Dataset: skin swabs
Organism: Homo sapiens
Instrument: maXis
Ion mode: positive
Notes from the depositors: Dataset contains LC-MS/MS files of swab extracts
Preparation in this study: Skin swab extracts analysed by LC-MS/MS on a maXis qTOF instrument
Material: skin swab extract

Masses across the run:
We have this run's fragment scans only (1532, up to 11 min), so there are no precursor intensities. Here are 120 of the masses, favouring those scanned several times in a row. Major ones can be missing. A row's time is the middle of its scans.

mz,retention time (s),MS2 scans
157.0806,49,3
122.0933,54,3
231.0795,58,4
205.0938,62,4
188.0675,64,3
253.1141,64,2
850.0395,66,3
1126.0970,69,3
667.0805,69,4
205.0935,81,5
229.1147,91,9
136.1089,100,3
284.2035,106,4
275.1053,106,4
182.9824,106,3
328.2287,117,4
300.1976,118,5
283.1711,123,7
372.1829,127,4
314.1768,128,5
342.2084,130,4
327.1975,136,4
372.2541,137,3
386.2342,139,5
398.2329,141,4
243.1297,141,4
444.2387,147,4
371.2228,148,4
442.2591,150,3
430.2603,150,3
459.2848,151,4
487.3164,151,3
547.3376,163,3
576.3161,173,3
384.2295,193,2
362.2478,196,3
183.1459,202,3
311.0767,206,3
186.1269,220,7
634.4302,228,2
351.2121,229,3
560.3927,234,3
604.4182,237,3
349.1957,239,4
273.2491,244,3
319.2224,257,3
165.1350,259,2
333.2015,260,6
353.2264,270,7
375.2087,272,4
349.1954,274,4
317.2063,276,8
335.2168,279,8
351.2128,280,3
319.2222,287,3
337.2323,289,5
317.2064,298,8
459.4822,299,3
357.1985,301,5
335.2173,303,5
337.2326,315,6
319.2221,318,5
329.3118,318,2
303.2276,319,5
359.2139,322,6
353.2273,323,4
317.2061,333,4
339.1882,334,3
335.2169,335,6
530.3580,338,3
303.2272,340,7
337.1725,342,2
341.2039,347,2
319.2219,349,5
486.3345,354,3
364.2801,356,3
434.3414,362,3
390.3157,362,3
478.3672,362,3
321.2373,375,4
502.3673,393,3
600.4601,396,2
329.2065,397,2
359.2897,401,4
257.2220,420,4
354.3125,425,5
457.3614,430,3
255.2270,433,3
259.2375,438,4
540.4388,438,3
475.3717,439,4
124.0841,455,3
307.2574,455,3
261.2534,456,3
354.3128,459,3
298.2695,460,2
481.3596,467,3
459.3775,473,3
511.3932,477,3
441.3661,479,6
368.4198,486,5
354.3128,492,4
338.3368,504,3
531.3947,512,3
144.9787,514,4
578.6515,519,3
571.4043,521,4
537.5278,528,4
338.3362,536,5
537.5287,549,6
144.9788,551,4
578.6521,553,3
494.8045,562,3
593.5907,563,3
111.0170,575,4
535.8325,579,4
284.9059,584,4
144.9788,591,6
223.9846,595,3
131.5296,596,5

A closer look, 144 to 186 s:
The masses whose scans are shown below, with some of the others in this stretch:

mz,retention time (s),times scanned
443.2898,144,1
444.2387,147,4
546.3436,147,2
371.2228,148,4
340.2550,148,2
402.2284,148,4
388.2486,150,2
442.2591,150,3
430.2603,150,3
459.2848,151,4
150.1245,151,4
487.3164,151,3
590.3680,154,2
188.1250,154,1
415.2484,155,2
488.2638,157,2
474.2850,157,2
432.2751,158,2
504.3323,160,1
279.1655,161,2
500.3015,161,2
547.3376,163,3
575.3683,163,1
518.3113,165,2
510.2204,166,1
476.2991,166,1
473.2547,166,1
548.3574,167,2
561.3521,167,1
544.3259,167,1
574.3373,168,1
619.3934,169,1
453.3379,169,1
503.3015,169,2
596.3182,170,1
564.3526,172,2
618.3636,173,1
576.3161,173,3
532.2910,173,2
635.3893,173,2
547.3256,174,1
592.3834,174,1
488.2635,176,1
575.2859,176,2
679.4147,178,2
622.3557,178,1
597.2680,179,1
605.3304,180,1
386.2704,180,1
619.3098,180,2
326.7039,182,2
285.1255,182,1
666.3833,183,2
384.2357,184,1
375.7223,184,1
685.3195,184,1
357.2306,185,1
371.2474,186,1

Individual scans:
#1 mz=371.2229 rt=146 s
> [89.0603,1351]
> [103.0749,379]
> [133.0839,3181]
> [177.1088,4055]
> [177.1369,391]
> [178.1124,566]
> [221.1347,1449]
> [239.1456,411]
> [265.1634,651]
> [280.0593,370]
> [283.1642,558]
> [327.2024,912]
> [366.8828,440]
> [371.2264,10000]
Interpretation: Tentative composition C16H35O9+. This scan alone may not settle the call.

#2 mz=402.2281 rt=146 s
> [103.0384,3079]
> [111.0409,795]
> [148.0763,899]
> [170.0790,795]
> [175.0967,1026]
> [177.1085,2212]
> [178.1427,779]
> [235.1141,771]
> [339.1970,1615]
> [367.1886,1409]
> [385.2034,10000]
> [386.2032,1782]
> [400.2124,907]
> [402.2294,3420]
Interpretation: Precursor loses NH3 to 385.2034, H2O + NH3 to 367.1886. Small ions: 103.0384 C4H7O3+.

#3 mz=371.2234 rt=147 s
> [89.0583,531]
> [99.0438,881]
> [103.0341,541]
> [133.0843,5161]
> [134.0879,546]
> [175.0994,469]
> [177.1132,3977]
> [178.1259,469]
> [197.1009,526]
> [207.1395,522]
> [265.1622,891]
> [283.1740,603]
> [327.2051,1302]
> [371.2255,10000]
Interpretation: [M+H]+ of C16H34O9, probably Octaethylene glycol, OCCOCCOCCOCCOCCOCCOCCOCCO. (p = 0.82).
Fragment ions: 371.2255 precursor; 283.1740 C12H27O7+ (piece *OCCOCCOCCOCCOCCOCCO); 265.1622 C12H25O6+ (piece *CCOCCOCCOCCOCCOCCO); 207.1395 C13H19O2+; 197.1009 C7H17O6+; 177.1132 C8H17O4+ (piece *CCOCCOCCOCCO); 133.0843 C6H13O3+ (piece *CCOCCOCCO); 99.0438 C5H7O2+; 89.0583 C4H9O2+ (piece *CCOCCO)
Candidates for C16H34O9 [M+H]+, with the chance of each: Octaethylene glycol, OCCOCCOCCOCCOCCOCCOCCOCCO, p=82%; other, p=18%

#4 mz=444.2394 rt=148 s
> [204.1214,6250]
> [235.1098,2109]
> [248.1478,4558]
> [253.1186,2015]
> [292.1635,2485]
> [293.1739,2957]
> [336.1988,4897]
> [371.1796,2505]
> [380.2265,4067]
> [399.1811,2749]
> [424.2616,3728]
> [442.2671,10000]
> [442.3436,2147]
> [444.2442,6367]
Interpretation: Precursor loses C2H7N to 399.1811, CH2O2 + H2O to 380.2265.

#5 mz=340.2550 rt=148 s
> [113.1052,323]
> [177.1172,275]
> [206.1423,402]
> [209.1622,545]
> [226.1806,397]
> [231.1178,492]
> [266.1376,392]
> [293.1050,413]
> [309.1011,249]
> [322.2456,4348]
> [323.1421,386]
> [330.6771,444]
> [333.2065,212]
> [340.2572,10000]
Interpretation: Likely formula C18H33N3O3 ([M+H]+, ion C18H34N3O3+). This scan alone may not settle the call. (p = 0.75).
Fragment ions: 340.2572 precursor; 322.2456 C18H32N3O2+; 226.1806 C13H24NO2+; 209.1622 C12H21N2O+
Candidates for C18H33N3O3 [M+H]+, with the chance of each: O=C1CCCCCNC(=O)CCCCCNC(=O)CCCCCN1, p=35%; 1-[4,6-bis(1-hydroxypentyl)-1,3,5-triazin-2-yl]pentan-1-ol, CCCCC(O)c1nc(C(O)CCCC)nc(C(O)CCCC)n1, p=3%; other, p=62%

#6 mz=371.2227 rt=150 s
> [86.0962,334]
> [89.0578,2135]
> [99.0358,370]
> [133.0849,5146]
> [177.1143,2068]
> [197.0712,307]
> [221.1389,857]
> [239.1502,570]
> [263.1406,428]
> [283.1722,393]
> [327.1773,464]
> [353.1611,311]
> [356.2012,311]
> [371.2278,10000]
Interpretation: Ion formula C16H35O9+; adduct and structure open. This scan alone may not settle the call. (p = 0.90).
Fragment ions: 371.2278 precursor; 283.1722 C12H27O7+; 239.1502 C10H23O6+; 221.1389 C10H21O5+; 133.0849 C6H13O3+; 89.0578 C4H9O2+

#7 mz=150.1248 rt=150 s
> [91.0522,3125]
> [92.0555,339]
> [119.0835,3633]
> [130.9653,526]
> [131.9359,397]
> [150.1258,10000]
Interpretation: Tentative composition C10H16N+. (p = 0.77).
Fragment ions: 150.1258 precursor; 119.0835 C9H11+; 91.0522 C7H7+

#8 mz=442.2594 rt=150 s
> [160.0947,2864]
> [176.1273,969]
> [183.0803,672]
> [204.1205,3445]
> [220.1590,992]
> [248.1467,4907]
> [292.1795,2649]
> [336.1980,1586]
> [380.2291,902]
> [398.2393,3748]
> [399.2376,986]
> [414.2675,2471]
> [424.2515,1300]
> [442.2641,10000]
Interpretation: Tentative composition C19H40NO10+. This scan alone may not settle the call. (p = 0.73).
Fragment ions: 442.2641 precursor; 424.2515 C19H38NO9+; 414.2675 C18H40NO9+; 398.2393 C17H36NO9+; 380.2291 C17H34NO8+; 336.1980 C15H30NO7+; 248.1467 C11H22NO5+; 204.1205 C9H18NO4+; 183.0803 C13H11O+; 176.1273 C8H18NO3+
Candidates for C19H39NO10 [M+H]+, with the chance of each: O=CN(CCOCCOCCOCCO)CCOCCOCCOCCOCCO (in silico), p=12%; other, p=88%

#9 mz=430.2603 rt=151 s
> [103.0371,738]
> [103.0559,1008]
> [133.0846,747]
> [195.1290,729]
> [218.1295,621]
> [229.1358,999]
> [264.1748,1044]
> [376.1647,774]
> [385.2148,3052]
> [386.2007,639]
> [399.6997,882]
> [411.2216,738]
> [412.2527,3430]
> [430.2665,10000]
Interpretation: Precursor loses H2O to 412.2527. Small ions: 103.0371 C4H7O3+.

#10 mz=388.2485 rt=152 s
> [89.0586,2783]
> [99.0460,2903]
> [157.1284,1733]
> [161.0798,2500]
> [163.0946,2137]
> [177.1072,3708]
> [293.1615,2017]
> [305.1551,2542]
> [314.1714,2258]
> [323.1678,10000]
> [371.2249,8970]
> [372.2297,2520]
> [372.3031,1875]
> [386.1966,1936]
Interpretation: Comes out with scan 3, and the two masses fit one molecule, C16H34O9, as [M+H]+ there and [M+NH4]+ here. From this scan alone: Precursor loses NH3 to 371.2249. Small ions: 89.0586 C4H9O2+. Commonly read as 89.0586 (polyethylene glycol unit), though other structures fit.

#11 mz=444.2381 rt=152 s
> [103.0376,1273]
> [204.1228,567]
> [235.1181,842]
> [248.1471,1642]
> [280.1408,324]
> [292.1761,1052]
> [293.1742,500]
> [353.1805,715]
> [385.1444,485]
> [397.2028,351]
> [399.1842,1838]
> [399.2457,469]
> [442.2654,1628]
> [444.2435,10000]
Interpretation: Small ions: 103.0376 C4H7O3+.

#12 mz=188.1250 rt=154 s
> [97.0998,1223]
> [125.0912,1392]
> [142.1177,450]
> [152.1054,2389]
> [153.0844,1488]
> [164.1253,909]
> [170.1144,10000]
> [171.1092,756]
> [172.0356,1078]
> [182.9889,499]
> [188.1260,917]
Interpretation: Precursor loses H2O to 170.1144, 2 H2O to 152.1054. Small ions: 97.0998 C7H13+.

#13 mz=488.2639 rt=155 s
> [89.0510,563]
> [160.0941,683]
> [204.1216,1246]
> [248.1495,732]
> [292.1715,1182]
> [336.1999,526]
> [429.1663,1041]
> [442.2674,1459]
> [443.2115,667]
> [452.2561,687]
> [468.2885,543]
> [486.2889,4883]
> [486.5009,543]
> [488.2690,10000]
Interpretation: No annotation.

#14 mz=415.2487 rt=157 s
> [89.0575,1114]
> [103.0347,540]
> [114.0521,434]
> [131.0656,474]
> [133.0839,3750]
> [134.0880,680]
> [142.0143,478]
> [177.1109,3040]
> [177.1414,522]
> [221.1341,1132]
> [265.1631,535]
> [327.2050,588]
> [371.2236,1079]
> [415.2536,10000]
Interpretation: Tentatively Nonaethylene glycol, OCCOCCOCCOCCOCCOCCOCCOCCOCCO or a related isomer (C18H38O10, [M+H]+). (p = 0.56).
Fragment ions: 415.2536 precursor; 371.2236 C16H35O9+; 265.1631 C12H25O6+; 221.1341 C17H17+; 177.1109 C8H17O4+; 133.0839 C6H13O3+
Candidates for C18H38O10 [M+H]+, with the chance of each: Nonaethylene glycol, OCCOCCOCCOCCOCCOCCOCCOCCOCCO, p=45%; other, p=55%

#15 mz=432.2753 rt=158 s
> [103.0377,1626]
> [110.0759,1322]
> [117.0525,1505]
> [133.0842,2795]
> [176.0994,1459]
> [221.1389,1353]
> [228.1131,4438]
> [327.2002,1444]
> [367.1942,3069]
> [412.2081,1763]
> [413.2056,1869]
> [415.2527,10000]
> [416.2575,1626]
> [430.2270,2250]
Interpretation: Comes out with scan 14, and together they fit one molecule, C18H38O10, as [M+H]+ there and [M+NH4]+ here. So this ion is probably C18H42NO10+.
Fragment ions: 415.2527 C18H39O10+; 327.2002 C14H31O8+; 221.1389 C10H21O5+; 133.0842 C6H13O3+; 103.0377 C4H7O3+

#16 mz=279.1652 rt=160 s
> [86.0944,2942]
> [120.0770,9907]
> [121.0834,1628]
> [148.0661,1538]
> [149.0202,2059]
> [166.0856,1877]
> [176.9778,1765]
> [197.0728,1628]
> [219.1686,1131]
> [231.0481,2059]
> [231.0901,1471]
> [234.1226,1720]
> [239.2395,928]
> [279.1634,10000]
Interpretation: Candidate ion formulas, none certain: C10H23N4O5+ 0.08. Small ions: 86.0944 C5H12N+. Commonly read as 86.0944 (leucine or isoleucine immonium), though other structures fit.

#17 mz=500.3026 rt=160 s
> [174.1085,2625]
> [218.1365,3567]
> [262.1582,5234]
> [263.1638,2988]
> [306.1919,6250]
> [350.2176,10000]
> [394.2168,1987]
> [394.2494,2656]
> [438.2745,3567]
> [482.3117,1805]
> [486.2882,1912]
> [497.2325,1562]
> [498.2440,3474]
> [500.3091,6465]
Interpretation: Candidate ion formulas, none certain: C26H46NO6S+ 0.29.

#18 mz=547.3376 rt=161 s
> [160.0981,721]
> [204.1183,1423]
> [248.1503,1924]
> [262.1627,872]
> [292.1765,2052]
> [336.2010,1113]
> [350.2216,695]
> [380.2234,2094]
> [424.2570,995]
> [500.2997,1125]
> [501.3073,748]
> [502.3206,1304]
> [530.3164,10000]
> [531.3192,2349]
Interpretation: Tentative composition C24H51O13+. This scan alone may not settle the call.

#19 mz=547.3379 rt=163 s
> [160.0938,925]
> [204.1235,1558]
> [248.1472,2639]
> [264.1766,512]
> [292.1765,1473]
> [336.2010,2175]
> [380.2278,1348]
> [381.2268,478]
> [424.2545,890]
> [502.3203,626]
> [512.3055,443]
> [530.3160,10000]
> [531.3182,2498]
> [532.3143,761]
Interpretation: Tentative composition C24H51O13+. This scan alone may not settle the call.

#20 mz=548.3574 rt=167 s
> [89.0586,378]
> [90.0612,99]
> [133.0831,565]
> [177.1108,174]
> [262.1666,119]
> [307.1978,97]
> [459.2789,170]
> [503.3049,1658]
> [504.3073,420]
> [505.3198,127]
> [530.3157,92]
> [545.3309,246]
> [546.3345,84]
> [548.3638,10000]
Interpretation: Tentative composition C24H54NO12+. (p = 0.72). Class: Organooxygen compounds. This scan alone may not settle the call.
Fragment ions: 548.3638 precursor; 503.3049 C22H47O12+; 459.2789 C20H43O11+; 262.1666 C12H24NO5+; 177.1108 C8H17O4+; 89.0586 C4H9O2+
Candidates for C24H50O12 [M+NH4]+, with the chance of each: CCOCCOCCOCCOCCOCCOCCOCCOCCOCCOCCOCCO (in silico), p=10%; other, p=90%

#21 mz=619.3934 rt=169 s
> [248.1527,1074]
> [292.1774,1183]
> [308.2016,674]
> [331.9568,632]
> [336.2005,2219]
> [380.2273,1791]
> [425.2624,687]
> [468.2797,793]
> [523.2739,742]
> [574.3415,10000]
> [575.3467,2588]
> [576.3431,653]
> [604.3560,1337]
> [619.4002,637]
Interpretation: Tentative composition C39H55O6+. The call may need more than this one scan. Some main peaks are unassigned, so the spectrum may be mixed.

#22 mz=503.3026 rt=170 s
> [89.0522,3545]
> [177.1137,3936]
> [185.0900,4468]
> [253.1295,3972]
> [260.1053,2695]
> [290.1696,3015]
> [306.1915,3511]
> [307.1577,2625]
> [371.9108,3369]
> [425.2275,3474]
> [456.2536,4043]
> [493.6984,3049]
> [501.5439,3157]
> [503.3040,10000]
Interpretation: Ion formula C22H47O12+; adduct and structure open. This scan alone may not settle the call. Some main peaks are unassigned, so the spectrum may be mixed.

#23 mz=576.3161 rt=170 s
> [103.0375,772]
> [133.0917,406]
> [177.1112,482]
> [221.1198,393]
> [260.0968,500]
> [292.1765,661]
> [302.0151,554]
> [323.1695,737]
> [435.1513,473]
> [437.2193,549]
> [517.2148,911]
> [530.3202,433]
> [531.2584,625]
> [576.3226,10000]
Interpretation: Precursor loses C2H7N to 531.2584. Small ions: 103.0375 C4H7O3+.

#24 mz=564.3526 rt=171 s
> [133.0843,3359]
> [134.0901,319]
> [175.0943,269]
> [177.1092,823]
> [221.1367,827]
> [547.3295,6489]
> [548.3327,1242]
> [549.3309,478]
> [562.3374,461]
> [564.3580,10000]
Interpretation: [M+NH4]+ of C24H50O13, probably dodecaethylene glycol, OCCOCCOCCOCCOCCOCCOCCOCCOCCOCCOCCOCCO. (p = 0.81).
Fragment ions: 564.3580 precursor; 547.3295 C24H51O13+; 221.1367 C10H21O5+ (piece *CCOCCOCCOCCOCCO); 175.0943 C8H15O4+; 133.0843 C6H13O3+ (piece *CCOCCOCCO)
Candidates for C24H50O13 [M+NH4]+, with the chance of each: dodecaethylene glycol, OCCOCCOCCOCCOCCOCCOCCOCCOCCOCCOCCOCCO, p=81%; other, p=19%

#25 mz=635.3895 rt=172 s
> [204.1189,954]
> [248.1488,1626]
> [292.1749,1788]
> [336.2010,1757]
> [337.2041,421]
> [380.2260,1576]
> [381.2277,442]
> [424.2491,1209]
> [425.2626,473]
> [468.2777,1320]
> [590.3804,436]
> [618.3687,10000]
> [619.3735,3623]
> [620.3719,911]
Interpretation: Tentative composition C28H59O15+. This scan alone may not settle the call.

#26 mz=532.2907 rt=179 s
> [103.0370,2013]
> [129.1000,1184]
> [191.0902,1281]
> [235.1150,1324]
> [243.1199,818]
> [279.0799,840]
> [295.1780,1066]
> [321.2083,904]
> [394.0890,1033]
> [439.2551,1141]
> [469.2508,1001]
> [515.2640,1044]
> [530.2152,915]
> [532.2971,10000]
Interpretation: Precursor loses NH3 to 515.2640. Small ions: 103.0370 C4H7O3+.

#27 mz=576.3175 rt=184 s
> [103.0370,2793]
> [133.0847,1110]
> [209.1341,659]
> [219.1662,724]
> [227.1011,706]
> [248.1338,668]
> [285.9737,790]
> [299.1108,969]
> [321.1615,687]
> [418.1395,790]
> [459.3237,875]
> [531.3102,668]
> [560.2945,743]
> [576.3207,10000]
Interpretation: Small ions: 103.0370 C4H7O3+.

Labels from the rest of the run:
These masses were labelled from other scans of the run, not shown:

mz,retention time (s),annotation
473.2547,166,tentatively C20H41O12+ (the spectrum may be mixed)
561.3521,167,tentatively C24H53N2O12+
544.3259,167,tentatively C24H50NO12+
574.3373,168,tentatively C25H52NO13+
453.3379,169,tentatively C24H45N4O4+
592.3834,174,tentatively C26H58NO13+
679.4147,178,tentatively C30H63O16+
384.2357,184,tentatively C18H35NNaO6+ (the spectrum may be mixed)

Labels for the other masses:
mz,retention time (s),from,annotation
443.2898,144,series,"probably an ethoxylated polymer, one of a series 44.026 Da apart in neutral mass"
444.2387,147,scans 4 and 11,unlabelled
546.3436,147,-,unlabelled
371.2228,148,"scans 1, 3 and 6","likely Octaethylene glycol, C16H34O9 [M+H]+, usually a lab contaminant"
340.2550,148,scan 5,probably C18H33N3O3 [M+H]+
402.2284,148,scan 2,unlabelled
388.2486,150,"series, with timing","probably [M+NH4]+ of the molecule that gives 371.2228 (likely Octaethylene glycol), usually a lab contaminant"
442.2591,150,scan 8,tentatively C19H40NO10+
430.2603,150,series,"probably an ethoxylated polymer, one of a series 44.026 Da apart in neutral mass"
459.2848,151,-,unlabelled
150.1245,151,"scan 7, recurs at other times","tentatively C10H16N+ (perhaps background, or a peak's tail)"
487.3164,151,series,"probably an ethoxylated polymer, one of a series 44.026 Da apart in neutral mass"
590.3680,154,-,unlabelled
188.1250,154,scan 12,unlabelled
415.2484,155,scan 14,"tentatively Nonaethylene glycol or an isomer, C18H38O10 [M+H]+, usually a lab contaminant"
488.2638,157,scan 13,unlabelled
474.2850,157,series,"probably an ethoxylated polymer, one of a series 44.026 Da apart in neutral mass"
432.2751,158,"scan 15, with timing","probably [M+NH4]+ of the molecule that gives 415.2484 (tentatively Nonaethylene glycol or an isomer), usually a lab contaminant"
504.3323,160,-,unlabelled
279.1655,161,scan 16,unlabelled
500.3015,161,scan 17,unlabelled
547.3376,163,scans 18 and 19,tentatively C24H51O13+
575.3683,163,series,"probably an ethoxylated polymer, one of a series 44.026 Da apart in neutral mass"
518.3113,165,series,"probably an ethoxylated polymer, one of a series 44.026 Da apart in neutral mass"
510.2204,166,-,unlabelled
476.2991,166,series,"probably an ethoxylated polymer, one of a series 44.026 Da apart in neutral mass"
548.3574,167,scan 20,tentatively C24H54NO12+
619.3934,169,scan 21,"tentatively C39H55O6+ (the spectrum may be mixed), in a PEG-type series, so probably a contaminant"
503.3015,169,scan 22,"probably C22H47O12+ (the spectrum may be mixed), in a PEG-type series, so probably a contaminant"
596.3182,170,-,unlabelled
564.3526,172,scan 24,"likely dodecaethylene glycol, C24H50O13 [M+NH4]+, usually a lab contaminant"
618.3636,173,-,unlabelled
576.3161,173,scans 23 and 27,unlabelled
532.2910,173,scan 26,unlabelled
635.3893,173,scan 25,tentatively C28H59O15+
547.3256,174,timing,"probably [M+H]+ of the molecule that gives 564.3526 (likely dodecaethylene glycol), usually a lab contaminant"
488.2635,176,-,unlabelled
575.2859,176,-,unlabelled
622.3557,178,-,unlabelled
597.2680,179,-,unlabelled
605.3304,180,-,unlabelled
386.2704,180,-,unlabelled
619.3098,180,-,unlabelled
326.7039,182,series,"probably an ethoxylated polymer, one of a series 44.026 Da apart in neutral mass"
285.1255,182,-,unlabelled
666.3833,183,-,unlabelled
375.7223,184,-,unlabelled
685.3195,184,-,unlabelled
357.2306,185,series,"probably an ethoxylated polymer, one of a series 44.026 Da apart in neutral mass"
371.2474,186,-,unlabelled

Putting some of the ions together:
- At 148 s, 2 masses probably come from one molecule, likely Octaethylene glycol (C16H34O9), usually a lab contaminant: 371.2228 [M+H]+ and 388.2486 [M+NH4]+.
- At 155 s, 2 masses probably come from one molecule, tentatively Nonaethylene glycol or an isomer (C18H38O10), usually a lab contaminant: 415.2484 [M+H]+ and 432.2751 [M+NH4]+.
- At 172 s, 2 masses probably come from one molecule, likely dodecaethylene glycol (C24H50O13), usually a lab contaminant: 564.3526 [M+NH4]+ and 547.3256 [M+H]+.